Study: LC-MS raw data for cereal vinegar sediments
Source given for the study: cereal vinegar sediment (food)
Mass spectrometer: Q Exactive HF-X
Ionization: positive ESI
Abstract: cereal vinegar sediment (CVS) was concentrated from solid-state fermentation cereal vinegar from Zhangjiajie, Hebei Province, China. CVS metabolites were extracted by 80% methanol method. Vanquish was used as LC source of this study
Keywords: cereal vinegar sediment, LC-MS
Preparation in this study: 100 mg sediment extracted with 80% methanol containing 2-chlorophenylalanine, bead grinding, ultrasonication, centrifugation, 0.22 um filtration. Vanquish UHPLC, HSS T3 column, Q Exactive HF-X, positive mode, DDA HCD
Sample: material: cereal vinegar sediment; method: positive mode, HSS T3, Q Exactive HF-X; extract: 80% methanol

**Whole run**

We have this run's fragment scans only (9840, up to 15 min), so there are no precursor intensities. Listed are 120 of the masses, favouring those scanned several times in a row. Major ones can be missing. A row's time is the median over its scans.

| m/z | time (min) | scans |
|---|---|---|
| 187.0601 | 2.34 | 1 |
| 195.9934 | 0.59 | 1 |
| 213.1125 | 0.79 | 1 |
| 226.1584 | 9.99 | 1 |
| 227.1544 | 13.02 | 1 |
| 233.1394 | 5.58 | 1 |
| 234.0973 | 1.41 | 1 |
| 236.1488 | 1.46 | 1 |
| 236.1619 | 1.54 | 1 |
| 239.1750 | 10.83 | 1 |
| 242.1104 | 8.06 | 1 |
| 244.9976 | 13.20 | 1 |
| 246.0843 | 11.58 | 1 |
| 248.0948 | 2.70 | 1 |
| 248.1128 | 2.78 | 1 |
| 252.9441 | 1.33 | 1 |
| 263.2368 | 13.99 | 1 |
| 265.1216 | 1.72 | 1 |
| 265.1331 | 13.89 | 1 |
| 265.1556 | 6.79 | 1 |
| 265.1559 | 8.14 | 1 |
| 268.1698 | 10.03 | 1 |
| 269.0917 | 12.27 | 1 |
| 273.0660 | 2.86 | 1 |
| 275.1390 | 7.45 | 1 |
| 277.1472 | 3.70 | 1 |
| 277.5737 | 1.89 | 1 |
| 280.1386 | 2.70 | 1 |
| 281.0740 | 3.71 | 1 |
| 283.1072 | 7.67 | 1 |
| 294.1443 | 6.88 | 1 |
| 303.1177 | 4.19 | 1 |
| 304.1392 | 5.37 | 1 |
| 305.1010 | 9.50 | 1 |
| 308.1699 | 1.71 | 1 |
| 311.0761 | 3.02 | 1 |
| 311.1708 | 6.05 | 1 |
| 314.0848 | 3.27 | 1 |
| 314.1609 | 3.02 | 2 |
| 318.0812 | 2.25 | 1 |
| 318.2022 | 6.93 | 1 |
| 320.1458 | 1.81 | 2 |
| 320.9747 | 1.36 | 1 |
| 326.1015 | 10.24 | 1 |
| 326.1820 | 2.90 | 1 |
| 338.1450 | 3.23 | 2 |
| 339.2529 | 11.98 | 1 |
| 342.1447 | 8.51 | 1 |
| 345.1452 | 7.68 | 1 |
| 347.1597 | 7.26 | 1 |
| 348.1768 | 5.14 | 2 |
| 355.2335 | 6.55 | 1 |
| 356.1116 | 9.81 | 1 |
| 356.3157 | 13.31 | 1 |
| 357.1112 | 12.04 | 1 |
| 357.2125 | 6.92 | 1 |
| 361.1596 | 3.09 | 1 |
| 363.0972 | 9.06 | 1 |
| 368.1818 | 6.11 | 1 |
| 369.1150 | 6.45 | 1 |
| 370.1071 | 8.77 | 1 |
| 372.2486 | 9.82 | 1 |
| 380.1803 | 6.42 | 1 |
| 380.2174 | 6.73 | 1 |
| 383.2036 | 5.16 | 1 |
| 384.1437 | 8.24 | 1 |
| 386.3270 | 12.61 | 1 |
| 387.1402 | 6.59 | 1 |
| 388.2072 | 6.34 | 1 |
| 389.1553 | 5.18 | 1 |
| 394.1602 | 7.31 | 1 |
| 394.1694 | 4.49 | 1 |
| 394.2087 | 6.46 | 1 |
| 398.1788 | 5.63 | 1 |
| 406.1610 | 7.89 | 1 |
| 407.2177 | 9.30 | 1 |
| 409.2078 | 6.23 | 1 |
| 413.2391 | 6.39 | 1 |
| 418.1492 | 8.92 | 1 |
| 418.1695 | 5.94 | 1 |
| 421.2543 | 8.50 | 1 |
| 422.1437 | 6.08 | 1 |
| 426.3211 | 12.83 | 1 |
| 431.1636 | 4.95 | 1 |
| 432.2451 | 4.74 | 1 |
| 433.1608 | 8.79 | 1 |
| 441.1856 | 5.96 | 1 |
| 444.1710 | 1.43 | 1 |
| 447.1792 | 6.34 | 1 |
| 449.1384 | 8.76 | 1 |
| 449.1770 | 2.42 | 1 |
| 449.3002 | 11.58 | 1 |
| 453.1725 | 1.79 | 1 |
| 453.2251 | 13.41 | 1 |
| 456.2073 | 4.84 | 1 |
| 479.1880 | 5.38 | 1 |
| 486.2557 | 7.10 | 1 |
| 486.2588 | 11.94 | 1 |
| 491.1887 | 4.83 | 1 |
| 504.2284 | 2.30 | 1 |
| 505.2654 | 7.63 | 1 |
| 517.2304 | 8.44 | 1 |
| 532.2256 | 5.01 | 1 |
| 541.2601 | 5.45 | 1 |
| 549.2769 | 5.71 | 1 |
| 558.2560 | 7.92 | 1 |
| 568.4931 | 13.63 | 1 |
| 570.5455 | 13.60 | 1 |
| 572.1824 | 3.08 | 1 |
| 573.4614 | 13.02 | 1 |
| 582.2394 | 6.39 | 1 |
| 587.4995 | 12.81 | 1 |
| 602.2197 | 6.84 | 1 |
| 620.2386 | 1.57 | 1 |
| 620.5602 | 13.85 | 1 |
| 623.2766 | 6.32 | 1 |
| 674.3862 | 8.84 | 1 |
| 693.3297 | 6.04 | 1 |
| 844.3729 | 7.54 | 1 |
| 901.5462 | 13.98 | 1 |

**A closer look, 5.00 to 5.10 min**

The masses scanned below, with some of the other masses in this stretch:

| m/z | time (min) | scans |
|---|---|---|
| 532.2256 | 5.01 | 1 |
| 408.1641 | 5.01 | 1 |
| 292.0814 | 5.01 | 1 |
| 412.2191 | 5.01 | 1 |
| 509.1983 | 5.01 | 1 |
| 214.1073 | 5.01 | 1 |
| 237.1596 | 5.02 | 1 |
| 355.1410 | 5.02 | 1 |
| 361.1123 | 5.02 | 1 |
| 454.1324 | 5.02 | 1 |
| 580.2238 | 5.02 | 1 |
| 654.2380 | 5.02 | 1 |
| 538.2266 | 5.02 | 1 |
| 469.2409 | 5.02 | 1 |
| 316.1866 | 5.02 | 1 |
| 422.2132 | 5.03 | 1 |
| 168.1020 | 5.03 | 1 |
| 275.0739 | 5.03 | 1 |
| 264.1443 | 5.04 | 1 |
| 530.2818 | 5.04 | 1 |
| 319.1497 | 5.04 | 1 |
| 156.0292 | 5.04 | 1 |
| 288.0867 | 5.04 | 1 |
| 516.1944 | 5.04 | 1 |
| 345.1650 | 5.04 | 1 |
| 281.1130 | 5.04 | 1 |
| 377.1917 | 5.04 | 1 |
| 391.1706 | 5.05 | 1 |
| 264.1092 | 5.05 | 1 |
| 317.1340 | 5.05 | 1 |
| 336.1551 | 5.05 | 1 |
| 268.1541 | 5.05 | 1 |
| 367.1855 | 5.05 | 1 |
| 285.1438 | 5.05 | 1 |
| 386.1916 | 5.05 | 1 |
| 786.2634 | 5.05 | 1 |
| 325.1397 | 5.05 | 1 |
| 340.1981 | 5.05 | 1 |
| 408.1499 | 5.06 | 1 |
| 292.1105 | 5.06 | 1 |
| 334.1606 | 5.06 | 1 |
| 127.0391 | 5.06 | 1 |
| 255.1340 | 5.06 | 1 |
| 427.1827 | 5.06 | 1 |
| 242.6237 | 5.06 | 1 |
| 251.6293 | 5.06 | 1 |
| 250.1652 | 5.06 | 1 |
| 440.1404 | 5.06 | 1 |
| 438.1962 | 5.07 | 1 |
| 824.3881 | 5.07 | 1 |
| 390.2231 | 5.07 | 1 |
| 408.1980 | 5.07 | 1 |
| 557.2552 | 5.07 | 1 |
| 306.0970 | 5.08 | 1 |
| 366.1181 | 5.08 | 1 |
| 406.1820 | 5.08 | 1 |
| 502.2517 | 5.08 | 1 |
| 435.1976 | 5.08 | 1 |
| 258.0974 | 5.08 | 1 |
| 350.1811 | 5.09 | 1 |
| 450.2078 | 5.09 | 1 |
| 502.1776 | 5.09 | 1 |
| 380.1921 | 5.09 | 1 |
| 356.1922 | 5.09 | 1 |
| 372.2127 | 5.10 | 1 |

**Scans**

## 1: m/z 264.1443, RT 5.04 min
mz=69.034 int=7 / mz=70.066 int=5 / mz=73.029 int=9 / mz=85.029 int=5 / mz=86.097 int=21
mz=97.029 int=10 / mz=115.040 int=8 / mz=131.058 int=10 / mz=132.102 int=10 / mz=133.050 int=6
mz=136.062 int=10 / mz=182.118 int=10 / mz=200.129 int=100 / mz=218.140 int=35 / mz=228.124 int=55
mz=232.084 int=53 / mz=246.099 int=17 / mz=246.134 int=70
C11H22NO6+; most likely C11H21NO6 as [M+H]+. No structure assigned. Class: Carboxylic acids and derivatives.
Peaks:
  69.034: C4H5O+ loss of C7H17NO5
  70.066: C4H8N+ loss of C7H14O6
  73.029: C3H5O2+ loss of C8H17NO4
  85.029: C4H5O2+ loss of C7H17NO4
  86.097: C5H12N+ loss of C6H10O6
  97.029: C5H5O2+
  115.040: C5H7O3+ loss of C6H15NO3
  132.102: C6H14NO2+ loss of C5H8O4
  133.050: C5H9O4+ loss of C6H13NO2
  182.118: C10H16NO2+
  200.129: C10H18NO3+ loss of CH2O2 + H2O
  218.140: C10H20NO4+ loss of CH2O2
  228.124: C11H18NO4+ loss of 2 H2O
  246.134: C11H20NO5+ loss of H2O
Structure candidates for C11H21NO6 [M+H]+, most likely first:
  CC(C)CC(NCC(=O)C(O)C(O)CO)C(=O)O (19%)
  CC(C)CC(NCC1(O)OCC(O)C1O)C(=O)O (in silico) (6%)
  not listed (75%)

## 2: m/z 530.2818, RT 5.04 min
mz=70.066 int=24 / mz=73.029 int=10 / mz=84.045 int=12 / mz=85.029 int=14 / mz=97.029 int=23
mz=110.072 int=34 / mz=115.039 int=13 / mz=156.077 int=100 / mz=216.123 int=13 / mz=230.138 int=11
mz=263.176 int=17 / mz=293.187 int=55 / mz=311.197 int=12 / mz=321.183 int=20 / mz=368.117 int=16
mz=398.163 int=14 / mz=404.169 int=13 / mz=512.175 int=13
Fragments with one fitting formula: 156.077 C6H10N3O2+, 115.039 C5H7O3+, 110.072 C5H8N3+, 97.029 C5H5O2+, 85.029 C4H5O2+, 84.045 C4H6NO+, 73.029 C3H5O2+. Ranked ion formulas (unconfirmed): C23H40N5O9+ 0.10.

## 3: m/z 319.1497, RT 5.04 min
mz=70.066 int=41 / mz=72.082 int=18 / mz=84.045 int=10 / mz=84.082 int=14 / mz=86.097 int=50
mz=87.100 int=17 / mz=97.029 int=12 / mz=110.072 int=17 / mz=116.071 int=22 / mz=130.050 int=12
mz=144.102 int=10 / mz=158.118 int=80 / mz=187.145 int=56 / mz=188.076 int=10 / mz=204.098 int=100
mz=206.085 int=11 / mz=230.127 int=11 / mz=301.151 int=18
Best ion formula, uncertain: C13H23N2O7+.
Peaks:
  70.066: C4H8N+
  72.082: C4H10N+
  84.045: C4H6NO+
  84.082: C5H10N+
  86.097: C5H12N+
  97.029: C5H5O2+
  116.071: C5H10NO2+
  130.050: C5H8NO3+ loss of C8H15NO4
  144.102: C7H14NO2+ loss of C6H9NO5
  158.118: C8H16NO2+ loss of C5H7NO5
  187.145: C9H19N2O2+ loss of C4H4O5

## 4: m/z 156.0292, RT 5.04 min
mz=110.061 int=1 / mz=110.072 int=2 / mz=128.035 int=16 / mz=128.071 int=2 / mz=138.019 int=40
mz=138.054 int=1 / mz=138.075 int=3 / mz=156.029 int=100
C6H6NO4+; most likely C6H5NO4 as [M+H]+. No structure assigned.
Peaks:
  128.035: C5H6NO3+ loss of CO
  138.019: C6H4NO3+ loss of H2O
  156.029: C6H6NO4+ precursor

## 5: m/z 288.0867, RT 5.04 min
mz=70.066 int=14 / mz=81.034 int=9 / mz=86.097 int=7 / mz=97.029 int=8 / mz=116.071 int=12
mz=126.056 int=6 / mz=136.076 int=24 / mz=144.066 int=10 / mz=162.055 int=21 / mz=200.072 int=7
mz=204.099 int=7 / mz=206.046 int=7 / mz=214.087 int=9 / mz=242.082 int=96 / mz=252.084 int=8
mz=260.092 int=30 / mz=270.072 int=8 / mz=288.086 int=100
Mass differences fit CO to 260.092, CH2O2 to 242.082. Fragments with one fitting formula: 144.066 C6H10NO3+, 136.076 C8H10NO+, 126.056 C6H8NO2+, 116.071 C5H10NO2+, 97.029 C5H5O2+, 86.097 C5H12N+, 81.034 C5H5O+, 70.066 C4H8N+.

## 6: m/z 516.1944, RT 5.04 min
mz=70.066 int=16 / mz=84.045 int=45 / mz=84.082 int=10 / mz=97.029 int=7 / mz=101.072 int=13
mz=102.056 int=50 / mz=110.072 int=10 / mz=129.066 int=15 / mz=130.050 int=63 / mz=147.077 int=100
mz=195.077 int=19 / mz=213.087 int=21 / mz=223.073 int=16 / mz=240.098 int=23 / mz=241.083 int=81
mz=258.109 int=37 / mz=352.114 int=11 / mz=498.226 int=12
Fragments with one fitting formula: 147.077 C5H11N2O3+, 130.050 C5H8NO3+, 129.066 C5H9N2O2+, 110.072 C5H8N3+, 102.056 C4H8NO2+, 101.072 C4H9N2O+, 97.029 C5H5O2+, 84.082 C5H10N+, 84.045 C4H6NO+, 70.066 C4H8N+.

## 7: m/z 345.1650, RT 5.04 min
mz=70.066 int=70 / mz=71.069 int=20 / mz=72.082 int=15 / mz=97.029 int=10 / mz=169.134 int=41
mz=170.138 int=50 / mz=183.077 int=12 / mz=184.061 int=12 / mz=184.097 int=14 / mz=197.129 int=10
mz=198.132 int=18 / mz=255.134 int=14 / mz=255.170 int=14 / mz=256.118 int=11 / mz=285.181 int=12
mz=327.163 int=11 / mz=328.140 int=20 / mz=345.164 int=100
Mass differences fit NH3 to 328.140, C6H8O6 to 169.134. Fragments with one fitting formula: 169.134 C9H17N2O+, 97.029 C5H5O2+, 72.082 C4H10N+, 70.066 C4H8N+.

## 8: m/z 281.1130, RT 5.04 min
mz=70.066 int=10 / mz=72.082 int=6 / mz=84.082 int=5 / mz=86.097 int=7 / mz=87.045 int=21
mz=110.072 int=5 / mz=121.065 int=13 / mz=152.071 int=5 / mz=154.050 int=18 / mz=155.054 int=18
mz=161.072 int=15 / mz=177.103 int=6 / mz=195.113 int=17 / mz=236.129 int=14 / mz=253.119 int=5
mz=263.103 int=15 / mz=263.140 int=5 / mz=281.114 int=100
C13H17N2O5+; most likely C13H16N2O5 as [M+H]+. No structure assigned. A better scan would help confirm this.
Peaks:
  70.066: C4H8N+
  72.082: C4H10N+
  84.082: C5H10N+ loss of C8H7NO5
  86.097: C5H12N+ loss of C8H5NO5
  87.045: C4H7O2+ loss of C9H10N2O3
  121.065: C8H9O+ loss of C5H8N2O4
  152.071: C8H10NO2+ loss of C5H7NO3
  154.050: C7H8NO3+ loss of C6H9NO2
  161.072: C9H9N2O+ loss of C4H8O4
  177.103: C10H13N2O+ loss of C3H4O4
  195.113: C10H15N2O2+ loss of C3H2O3
  253.119: C12H17N2O4+ loss of CO
  263.103: C13H15N2O4+ loss of H2O
  281.114: C13H17N2O5+ precursor

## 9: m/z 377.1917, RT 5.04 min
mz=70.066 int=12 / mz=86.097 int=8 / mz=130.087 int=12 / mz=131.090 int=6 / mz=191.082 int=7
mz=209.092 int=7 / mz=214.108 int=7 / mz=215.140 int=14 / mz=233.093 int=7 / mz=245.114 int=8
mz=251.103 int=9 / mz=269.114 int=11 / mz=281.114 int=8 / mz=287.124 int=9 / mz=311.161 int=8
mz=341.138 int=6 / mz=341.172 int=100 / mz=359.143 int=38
Best ion formula, uncertain: C16H29N2O8+. A better scan would help confirm this.
Peaks:
  70.066: C4H8N+
  86.097: C5H12N+
  130.087: C6H12NO2+
  191.082: C10H11N2O2+
  214.108: C10H16NO4+ loss of C6H13NO4
  215.140: C10H19N2O3+ loss of C6H10O5
  245.114: C10H17N2O5+ loss of C6H12O3
  281.114: C13H17N2O5+
  287.124: C12H19N2O6+ loss of C4H10O2
  311.161: C15H23N2O5+
  341.172: C16H25N2O6+ loss of 2 H2O

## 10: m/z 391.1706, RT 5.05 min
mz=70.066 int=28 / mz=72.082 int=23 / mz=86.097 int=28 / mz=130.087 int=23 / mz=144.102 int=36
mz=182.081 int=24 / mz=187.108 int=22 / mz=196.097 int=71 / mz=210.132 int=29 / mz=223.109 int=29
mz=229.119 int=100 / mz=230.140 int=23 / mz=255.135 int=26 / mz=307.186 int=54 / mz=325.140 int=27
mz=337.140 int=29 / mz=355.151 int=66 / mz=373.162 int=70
C16H27N2O9+; most likely C16H26N2O9 as [M+H]+. No structure assigned.
Peaks:
  70.066: C4H8N+
  72.082: C4H10N+
  86.097: C5H12N+
  130.087: C6H12NO2+
  144.102: C7H14NO2+
  182.081: C9H12NO3+
  187.108: C8H15N2O3+
  196.097: C10H14NO3+ loss of C6H13NO6
  223.109: C11H15N2O3+ loss of C5H12O6
  229.119: C10H17N2O4+ loss of C6H10O5
  230.140: C11H20NO4+ loss of C5H7NO5
  255.135: C12H19N2O4+ loss of C4H8O5
  325.140: C15H21N2O6+
  337.140: C16H21N2O6+ loss of 3 H2O
  355.151: C16H23N2O7+ loss of 2 H2O
  373.162: C16H25N2O8+ loss of H2O

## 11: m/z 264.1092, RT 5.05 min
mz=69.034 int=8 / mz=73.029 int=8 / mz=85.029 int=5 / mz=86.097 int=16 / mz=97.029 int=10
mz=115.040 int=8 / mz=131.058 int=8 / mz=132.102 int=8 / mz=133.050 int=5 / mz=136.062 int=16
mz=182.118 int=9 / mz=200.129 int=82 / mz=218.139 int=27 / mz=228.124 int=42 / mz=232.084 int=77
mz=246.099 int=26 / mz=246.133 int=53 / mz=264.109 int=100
Mass differences fit H2O to 246.099, CH4O to 232.084. Fragments with one fitting formula: 136.062 C5H6N5+, 133.050 C5H9O4+, 132.102 C6H14NO2+, 115.040 C5H7O3+, 97.029 C5H5O2+, 86.097 C5H12N+, 85.029 C4H5O2+, 73.029 C3H5O2+, 69.034 C4H5O+.

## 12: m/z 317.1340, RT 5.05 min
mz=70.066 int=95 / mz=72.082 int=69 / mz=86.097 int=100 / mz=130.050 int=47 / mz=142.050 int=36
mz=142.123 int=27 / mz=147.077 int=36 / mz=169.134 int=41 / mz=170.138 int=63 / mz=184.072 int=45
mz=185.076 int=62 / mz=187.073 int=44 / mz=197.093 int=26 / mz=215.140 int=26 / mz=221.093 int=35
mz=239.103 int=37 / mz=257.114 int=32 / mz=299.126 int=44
C13H21N2O7+ fits the precursor's mass; [M+H]+ of C13H20N2O7. Structure not assigned.
Peaks:
  70.066: C4H8N+
  72.082: C4H10N+
  86.097: C5H12N+
  130.050: C5H8NO3+ loss of C8H13NO4
  142.050: C6H8NO3+ loss of C7H13NO4
  142.123: C8H16NO+ loss of C5H5NO6
  147.077: C5H11N2O3+ loss of C8H10O4
  169.134: C9H17N2O+ loss of C4H4O6
  187.073: C7H11N2O4+ loss of C6H10O3
  197.093: C9H13N2O3+ loss of C4H8O4
  215.140: C10H19N2O3+ loss of C3H2O4
  221.093: C11H13N2O3+
  257.114: C11H17N2O5+ loss of C2H4O2
  299.126: C13H19N2O6+ loss of H2O

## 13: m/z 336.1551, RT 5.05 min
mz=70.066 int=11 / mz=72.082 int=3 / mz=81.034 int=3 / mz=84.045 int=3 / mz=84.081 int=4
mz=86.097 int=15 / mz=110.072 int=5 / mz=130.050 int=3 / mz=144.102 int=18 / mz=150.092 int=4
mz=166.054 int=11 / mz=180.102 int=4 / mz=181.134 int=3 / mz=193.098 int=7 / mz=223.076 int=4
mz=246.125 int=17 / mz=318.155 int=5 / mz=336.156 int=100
Best ion formula, uncertain: C16H22N3O5+. This spectrum alone may not be enough to confirm it.
Peaks:
  70.066: C4H8N+
  72.082: C4H10N+
  81.034: C5H5O+
  84.045: C4H6NO+
  84.081: C5H10N+
  86.097: C5H12N+
  110.072: C5H8N3+
  130.050: C5H8NO3+
  144.102: C7H14NO2+ loss of C9H8N2O3
  150.092: C9H12NO+ loss of C7H10N2O4
  166.054: C11H6N2+•
  180.102: C10H14NO2+ loss of C6H8N2O3
  181.134: C10H17N2O+ loss of C6H5NO4
  193.098: C10H13N2O2+ loss of C6H9NO3
  223.076: C15H11O2+
  246.125: C13H16N3O2+ loss of C3H6O3
  336.156: C16H22N3O5+ precursor

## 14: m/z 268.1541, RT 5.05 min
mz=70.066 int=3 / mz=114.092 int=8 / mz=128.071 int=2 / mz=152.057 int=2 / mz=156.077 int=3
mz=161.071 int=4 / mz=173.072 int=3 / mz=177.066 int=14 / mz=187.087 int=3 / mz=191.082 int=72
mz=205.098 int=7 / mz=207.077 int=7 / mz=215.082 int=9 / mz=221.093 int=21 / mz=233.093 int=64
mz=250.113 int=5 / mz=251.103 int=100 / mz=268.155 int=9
Best ion formula, uncertain: C14H22NO4+. A better scan would help confirm this. Some main peaks are unassigned, so the spectrum may be mixed.

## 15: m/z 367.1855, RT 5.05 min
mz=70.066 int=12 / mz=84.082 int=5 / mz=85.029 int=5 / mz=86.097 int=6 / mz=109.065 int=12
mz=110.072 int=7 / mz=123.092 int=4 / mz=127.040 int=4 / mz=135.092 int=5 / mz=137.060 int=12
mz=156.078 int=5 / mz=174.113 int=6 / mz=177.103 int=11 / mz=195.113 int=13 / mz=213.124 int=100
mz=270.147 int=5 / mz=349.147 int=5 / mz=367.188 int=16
Fragments with one fitting formula: 174.113 C8H16NO3+, 156.078 C6H10N3O2+, 110.072 C5H8N3+, 109.065 C7H9O+, 86.097 C5H12N+, 85.029 C4H5O2+, 84.082 C5H10N+, 70.066 C4H8N+. Ranked ion formulas (unconfirmed): C18H27N2O6+ 0.21.

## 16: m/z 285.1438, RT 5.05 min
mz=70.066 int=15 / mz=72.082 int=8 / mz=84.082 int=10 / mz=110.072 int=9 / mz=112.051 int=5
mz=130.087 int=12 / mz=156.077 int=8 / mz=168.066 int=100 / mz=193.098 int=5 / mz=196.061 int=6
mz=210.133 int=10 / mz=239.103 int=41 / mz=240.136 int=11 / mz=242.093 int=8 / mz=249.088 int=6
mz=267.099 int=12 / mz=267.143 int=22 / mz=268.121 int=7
Mass differences fit C2H6O to 239.103. Fragments with one fitting formula: 168.066 C8H10NO3+, 130.087 C6H12NO2+, 110.072 C5H8N3+, 84.082 C5H10N+, 72.082 C4H10N+, 70.066 C4H8N+.

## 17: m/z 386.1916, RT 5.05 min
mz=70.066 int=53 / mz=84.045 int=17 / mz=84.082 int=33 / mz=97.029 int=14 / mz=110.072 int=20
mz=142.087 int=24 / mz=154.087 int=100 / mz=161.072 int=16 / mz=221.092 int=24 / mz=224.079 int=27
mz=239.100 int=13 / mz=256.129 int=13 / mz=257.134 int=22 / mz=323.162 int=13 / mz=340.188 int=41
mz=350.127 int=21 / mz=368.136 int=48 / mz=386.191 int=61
Mass differences fit CH2O2 to 340.188. Fragments with one fitting formula: 154.087 C8H12NO2+, 142.087 C7H12NO2+, 110.072 C5H8N3+, 97.029 C5H5O2+, 84.082 C5H10N+, 84.045 C4H6NO+, 70.066 C4H8N+.

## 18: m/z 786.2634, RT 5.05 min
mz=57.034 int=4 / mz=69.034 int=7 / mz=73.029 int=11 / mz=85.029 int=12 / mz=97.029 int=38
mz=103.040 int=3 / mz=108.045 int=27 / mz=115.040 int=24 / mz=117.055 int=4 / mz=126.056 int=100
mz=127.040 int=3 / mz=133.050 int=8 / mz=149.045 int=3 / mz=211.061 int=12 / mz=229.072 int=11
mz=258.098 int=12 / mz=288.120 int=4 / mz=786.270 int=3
Fragments with one fitting formula: 126.056 C6H8NO2+, 115.040 C5H7O3+, 108.045 C6H6NO+, 97.029 C5H5O2+, 85.029 C4H5O2+, 73.029 C3H5O2+, 69.034 C4H5O+.

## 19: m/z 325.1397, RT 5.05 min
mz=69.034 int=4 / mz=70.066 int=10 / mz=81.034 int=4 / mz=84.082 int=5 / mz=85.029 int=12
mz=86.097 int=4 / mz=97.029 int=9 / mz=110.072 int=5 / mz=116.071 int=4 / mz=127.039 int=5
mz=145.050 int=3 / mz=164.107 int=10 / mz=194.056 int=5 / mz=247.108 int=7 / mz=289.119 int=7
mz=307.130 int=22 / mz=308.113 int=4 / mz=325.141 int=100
Best ion formula, uncertain: C15H21N2O6+.
Peaks:
  69.034: C4H5O+
  70.066: C4H8N+
  81.034: C5H5O+
  84.082: C5H10N+
  85.029: C4H5O2+
  86.097: C5H12N+
  97.029: C5H5O2+
  116.071: C5H10NO2+
  127.039: C6H7O3+ loss of C9H14N2O3
  145.050: C6H9O4+ loss of C9H12N2O2
  164.107: C10H14NO+ loss of C5H7NO5
  247.108: C13H15N2O3+ loss of C2H6O3
  289.119: C15H17N2O4+ loss of 2 H2O
  307.130: C15H19N2O5+ loss of H2O
  325.141: C15H21N2O6+ precursor

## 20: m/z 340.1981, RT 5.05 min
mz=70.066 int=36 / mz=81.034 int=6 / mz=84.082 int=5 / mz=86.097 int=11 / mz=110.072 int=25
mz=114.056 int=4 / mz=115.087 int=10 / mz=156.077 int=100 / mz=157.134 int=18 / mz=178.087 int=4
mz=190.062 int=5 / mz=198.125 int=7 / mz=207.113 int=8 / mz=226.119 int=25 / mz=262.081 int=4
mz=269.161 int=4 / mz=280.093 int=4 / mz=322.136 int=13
C15H26N5O4+; most likely C15H25N5O4 as [M+H]+. No structure assigned.
Peaks:
  70.066: C4H8N+
  81.034: C5H5O+
  84.082: C5H10N+
  86.097: C5H12N+
  110.072: C5H8N3+
  115.087: C5H11N2O+
  156.077: C6H10N3O2+ loss of C9H16N2O2
  157.134: C8H17N2O+ loss of C7H9N3O3
  198.125: C9H16N3O2+ loss of C6H10N2O2
  207.113: C11H15N2O2+ loss of C4H11N3O2
  226.119: C10H16N3O3+ loss of C5H10N2O

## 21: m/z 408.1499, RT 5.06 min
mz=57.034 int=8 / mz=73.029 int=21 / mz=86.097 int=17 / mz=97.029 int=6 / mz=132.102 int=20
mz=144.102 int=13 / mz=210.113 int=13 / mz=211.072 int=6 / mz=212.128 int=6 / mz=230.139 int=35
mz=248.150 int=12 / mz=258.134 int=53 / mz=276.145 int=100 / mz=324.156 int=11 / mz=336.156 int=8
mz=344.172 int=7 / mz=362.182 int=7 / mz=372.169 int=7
The ion is best explained as C16H26NO11+.
Peaks:
  57.034: C3H5O+
  73.029: C3H5O2+
  97.029: C5H5O2+
  210.113: C11H16NO3+ loss of C5H10O8
  212.128: C11H18NO3+ loss of C5H8O8
  230.139: C11H20NO4+ loss of C5H6O7
  248.150: C11H22NO5+ loss of C5H4O6
  258.134: C12H20NO5+ loss of C4H6O6
  276.145: C12H22NO6+ loss of C4H4O5

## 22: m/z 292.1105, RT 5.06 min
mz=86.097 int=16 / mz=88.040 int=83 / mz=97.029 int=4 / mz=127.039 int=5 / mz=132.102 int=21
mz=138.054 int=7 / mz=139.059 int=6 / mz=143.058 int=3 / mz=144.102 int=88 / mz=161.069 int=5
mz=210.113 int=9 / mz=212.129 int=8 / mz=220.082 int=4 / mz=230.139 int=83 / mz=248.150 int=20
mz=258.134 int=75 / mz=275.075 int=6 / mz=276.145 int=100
Fragments with one fitting formula: 88.040 C3H6NO2+, 86.097 C5H12N+.

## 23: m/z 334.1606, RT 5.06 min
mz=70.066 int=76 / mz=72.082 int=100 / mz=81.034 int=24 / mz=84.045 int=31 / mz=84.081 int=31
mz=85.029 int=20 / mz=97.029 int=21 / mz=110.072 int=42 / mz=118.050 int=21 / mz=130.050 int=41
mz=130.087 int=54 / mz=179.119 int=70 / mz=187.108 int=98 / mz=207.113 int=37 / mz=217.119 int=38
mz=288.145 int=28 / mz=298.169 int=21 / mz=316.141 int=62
Fragments with one fitting formula: 130.087 C6H12NO2+, 130.050 C5H8NO3+, 118.050 C4H8NO3+, 110.072 C5H8N3+, 97.029 C5H5O2+, 84.081 C5H10N+, 84.045 C4H6NO+, 81.034 C5H5O+, 72.082 C4H10N+, 70.066 C4H8N+. Ranked ion formulas (unconfirmed): C13H24N3O7+ 0.48.

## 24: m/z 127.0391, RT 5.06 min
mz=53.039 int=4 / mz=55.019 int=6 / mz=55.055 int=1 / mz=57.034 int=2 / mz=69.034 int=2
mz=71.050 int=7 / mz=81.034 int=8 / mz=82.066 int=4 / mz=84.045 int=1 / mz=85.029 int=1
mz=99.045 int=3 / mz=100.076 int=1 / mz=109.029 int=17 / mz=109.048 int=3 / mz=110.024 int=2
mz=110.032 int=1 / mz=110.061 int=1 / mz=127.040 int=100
The ion is C6H7O3+.
Peaks:
  53.039: C4H5+ loss of C2H2O3
  55.019: C3H3O+ loss of C3H4O2
  55.055: C4H7+ loss of C2O3
  57.034: C3H5O+ loss of C3H2O2
  69.034: C4H5O+ loss of C2H2O2
  71.050: C4H7O+ loss of C2O2
  81.034: C5H5O+ loss of CH2O2
  85.029: C4H5O2+ loss of C2H2O
  99.045: C5H7O2+ loss of CO
  109.029: C6H5O2+ loss of H2O
  127.040: C6H7O3+ precursor

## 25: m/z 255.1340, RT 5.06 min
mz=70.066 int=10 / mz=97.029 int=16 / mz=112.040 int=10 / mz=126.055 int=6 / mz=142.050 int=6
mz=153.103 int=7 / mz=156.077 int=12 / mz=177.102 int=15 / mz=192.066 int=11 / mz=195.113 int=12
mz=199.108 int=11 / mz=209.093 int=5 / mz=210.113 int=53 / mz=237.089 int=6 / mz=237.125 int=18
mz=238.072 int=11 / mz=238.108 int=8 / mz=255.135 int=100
Best ion formula, uncertain: C12H19N2O4+.
Peaks:
  70.066: C4H8N+ loss of C8H11NO4
  97.029: C5H5O2+ loss of C7H14N2O2
  112.040: C5H6NO2+ loss of C7H13NO2
  126.055: C6H8NO2+ loss of C6H11NO2
  142.050: C6H8NO3+ loss of C6H11NO
  153.103: C8H13N2O+ loss of C4H6O3
  192.066: C10H10NO3+
  195.113: C10H15N2O2+ loss of C2H4O2
  199.108: C9H15N2O3+ loss of C3H4O
  209.093: C10H13N2O3+ loss of C2H6O
  210.113: C11H16NO3+ loss of CH3NO
  237.125: C12H17N2O3+ loss of H2O
  238.108: C12H16NO4+ loss of NH3
  255.135: C12H19N2O4+ precursor

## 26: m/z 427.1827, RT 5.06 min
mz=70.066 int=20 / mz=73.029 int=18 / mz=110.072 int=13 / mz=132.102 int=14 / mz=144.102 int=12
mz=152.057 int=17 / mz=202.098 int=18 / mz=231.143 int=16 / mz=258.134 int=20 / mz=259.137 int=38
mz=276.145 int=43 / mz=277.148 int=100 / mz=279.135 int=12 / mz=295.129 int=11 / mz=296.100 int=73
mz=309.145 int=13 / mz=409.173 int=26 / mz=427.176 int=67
Fragments with one fitting formula: 144.102 C7H14NO2+, 132.102 C6H14NO2+, 110.072 C5H8N3+, 73.029 C3H5O2+, 70.066 C4H8N+.

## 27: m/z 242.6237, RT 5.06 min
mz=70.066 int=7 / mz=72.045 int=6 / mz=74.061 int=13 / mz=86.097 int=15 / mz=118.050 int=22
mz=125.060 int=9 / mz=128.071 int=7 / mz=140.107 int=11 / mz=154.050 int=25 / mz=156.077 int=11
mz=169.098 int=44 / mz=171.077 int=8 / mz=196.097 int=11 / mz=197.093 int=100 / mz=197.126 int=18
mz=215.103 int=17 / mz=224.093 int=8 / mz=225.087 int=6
No annotation.

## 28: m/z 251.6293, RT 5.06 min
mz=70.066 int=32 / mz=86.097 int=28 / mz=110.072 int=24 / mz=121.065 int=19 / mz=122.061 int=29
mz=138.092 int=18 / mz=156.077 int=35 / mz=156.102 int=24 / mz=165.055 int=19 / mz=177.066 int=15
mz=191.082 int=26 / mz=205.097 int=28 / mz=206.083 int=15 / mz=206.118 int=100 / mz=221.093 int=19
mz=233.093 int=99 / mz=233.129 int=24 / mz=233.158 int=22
Unknown.

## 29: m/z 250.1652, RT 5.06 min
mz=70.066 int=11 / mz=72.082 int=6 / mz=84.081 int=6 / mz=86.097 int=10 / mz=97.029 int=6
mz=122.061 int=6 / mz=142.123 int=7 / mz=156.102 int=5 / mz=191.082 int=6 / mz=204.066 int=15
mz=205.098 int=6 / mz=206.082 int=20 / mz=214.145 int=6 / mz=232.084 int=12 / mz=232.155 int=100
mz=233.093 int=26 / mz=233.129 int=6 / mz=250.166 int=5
C11H24NO5+; most likely C11H23NO5 as [M+H]+. No structure assigned.
Peaks:
  70.066: C4H8N+ loss of C7H16O5
  72.082: C4H10N+ loss of C7H14O5
  84.081: C5H10N+ loss of C6H14O5
  86.097: C5H12N+ loss of C6H12O5
  97.029: C5H5O2+
  122.061: C7H8NO+
  142.123: C8H16NO+ loss of C3H8O4
  156.102: C8H14NO2+
  214.145: C11H20NO3+ loss of 2 H2O
  232.155: C11H22NO4+ loss of H2O
  250.166: C11H24NO5+ precursor

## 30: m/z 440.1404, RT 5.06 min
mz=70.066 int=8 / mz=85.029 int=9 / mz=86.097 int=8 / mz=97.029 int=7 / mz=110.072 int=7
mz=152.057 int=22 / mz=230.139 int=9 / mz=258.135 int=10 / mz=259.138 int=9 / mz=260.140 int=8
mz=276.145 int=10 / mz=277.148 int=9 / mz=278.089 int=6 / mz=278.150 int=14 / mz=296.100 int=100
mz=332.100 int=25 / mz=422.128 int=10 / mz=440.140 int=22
Best ion formula, uncertain: C17H22N5O9+.
Peaks:
  70.066: C4H8N+
  85.029: C4H5O2+
  86.097: C5H12N+
  97.029: C5H5O2+
  110.072: C5H8N3+
  152.057: C5H6N5O+
  260.140: C14H18N3O2+ loss of C3H4N2O7
  278.089: C11H12N5O4+ loss of C6H10O5
  278.150: C14H20N3O3+ loss of C3H2N2O6
  440.140: C17H22N5O9+ precursor

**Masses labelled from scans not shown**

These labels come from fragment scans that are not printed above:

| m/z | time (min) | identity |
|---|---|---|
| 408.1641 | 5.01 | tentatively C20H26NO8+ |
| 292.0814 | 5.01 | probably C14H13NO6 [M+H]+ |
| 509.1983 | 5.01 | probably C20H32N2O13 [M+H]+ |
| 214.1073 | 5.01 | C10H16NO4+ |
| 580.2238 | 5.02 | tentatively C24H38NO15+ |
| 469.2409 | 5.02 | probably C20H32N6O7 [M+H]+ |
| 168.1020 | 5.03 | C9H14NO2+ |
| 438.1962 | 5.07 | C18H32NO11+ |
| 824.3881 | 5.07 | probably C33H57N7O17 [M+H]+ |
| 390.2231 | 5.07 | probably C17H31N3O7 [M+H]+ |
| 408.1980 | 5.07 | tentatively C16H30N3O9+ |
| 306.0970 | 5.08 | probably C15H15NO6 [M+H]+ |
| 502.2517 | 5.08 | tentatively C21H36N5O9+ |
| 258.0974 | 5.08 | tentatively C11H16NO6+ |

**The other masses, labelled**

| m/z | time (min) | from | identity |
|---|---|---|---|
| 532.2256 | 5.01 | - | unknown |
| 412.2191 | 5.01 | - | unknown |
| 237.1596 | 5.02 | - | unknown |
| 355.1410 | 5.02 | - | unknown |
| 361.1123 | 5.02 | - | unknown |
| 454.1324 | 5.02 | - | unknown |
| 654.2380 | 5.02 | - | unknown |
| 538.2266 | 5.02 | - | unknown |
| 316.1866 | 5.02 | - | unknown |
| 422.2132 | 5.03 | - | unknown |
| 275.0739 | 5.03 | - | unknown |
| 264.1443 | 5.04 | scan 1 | probably C11H21NO6 [M+H]+ |
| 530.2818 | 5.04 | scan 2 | unknown |
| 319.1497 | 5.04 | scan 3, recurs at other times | tentatively C13H23N2O7+ (perhaps background, or a peak's tail) |
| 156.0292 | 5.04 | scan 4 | probably C6H5NO4 [M+H]+ |
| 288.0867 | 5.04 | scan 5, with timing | probably [M+H-H2O]+ of the molecule that gives 306.0970 (C15H15NO6) |
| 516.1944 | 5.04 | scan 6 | unknown |
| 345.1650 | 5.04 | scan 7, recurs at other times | unknown (perhaps background, or a peak's tail) |
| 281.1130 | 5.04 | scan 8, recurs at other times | probably C13H16N2O5 [M+H]+ (perhaps background, or a peak's tail) |
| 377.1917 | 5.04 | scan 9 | tentatively C16H29N2O8+ |
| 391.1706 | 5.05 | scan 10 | probably C16H26N2O9 [M+H]+ |
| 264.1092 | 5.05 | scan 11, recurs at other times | unknown (perhaps background, or a peak's tail) |
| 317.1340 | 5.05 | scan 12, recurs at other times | probably C13H20N2O7 [M+H]+ (perhaps background, or a peak's tail) |
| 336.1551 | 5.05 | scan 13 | tentatively C16H22N3O5+ |
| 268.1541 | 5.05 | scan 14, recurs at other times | tentatively C14H22NO4+ (the spectrum may be mixed) (perhaps background, or a peak's tail) |
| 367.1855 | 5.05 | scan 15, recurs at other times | unknown (perhaps background, or a peak's tail) |
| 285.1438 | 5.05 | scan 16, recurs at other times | unknown (perhaps background, or a peak's tail) |
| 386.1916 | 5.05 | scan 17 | unknown |
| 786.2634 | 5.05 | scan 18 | unknown |
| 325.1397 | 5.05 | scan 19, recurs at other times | tentatively C15H21N2O6+ (perhaps background, or a peak's tail) |
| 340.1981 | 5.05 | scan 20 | probably C15H25N5O4 [M+H]+ |
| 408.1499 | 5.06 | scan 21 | C16H26NO11+ |
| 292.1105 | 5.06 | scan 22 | unknown |
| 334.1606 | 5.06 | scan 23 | unknown |
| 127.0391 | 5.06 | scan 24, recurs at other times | C6H7O3+ (perhaps background, or a peak's tail) |
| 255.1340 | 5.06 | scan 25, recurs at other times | tentatively C12H19N2O4+ (perhaps background, or a peak's tail) |
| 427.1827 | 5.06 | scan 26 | unknown |
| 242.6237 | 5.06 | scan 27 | unknown |
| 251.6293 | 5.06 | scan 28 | unknown |
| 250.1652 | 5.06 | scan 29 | probably C11H23NO5 [M+H]+ |
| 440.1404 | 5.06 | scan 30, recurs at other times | tentatively C17H22N5O9+ (perhaps background, or a peak's tail) |
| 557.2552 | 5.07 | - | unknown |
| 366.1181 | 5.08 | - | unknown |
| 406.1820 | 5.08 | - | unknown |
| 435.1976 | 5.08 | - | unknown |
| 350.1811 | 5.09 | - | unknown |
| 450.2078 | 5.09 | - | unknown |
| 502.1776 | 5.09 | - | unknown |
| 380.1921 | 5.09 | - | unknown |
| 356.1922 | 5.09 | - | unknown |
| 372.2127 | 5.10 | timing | probably [M+H-H2O]+ of the molecule that gives 390.2231 (C17H31N3O7) |

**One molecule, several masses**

- At 5.07 min, 2 masses probably come from one molecule, C17H31N3O7: 390.2231 [M+H]+ and 372.2127 [M+H-H2O]+.
- At 5.08 min, 2 masses probably come from one molecule, C15H15NO6: 306.0970 [M+H]+ and 288.0867 [M+H-H2O]+.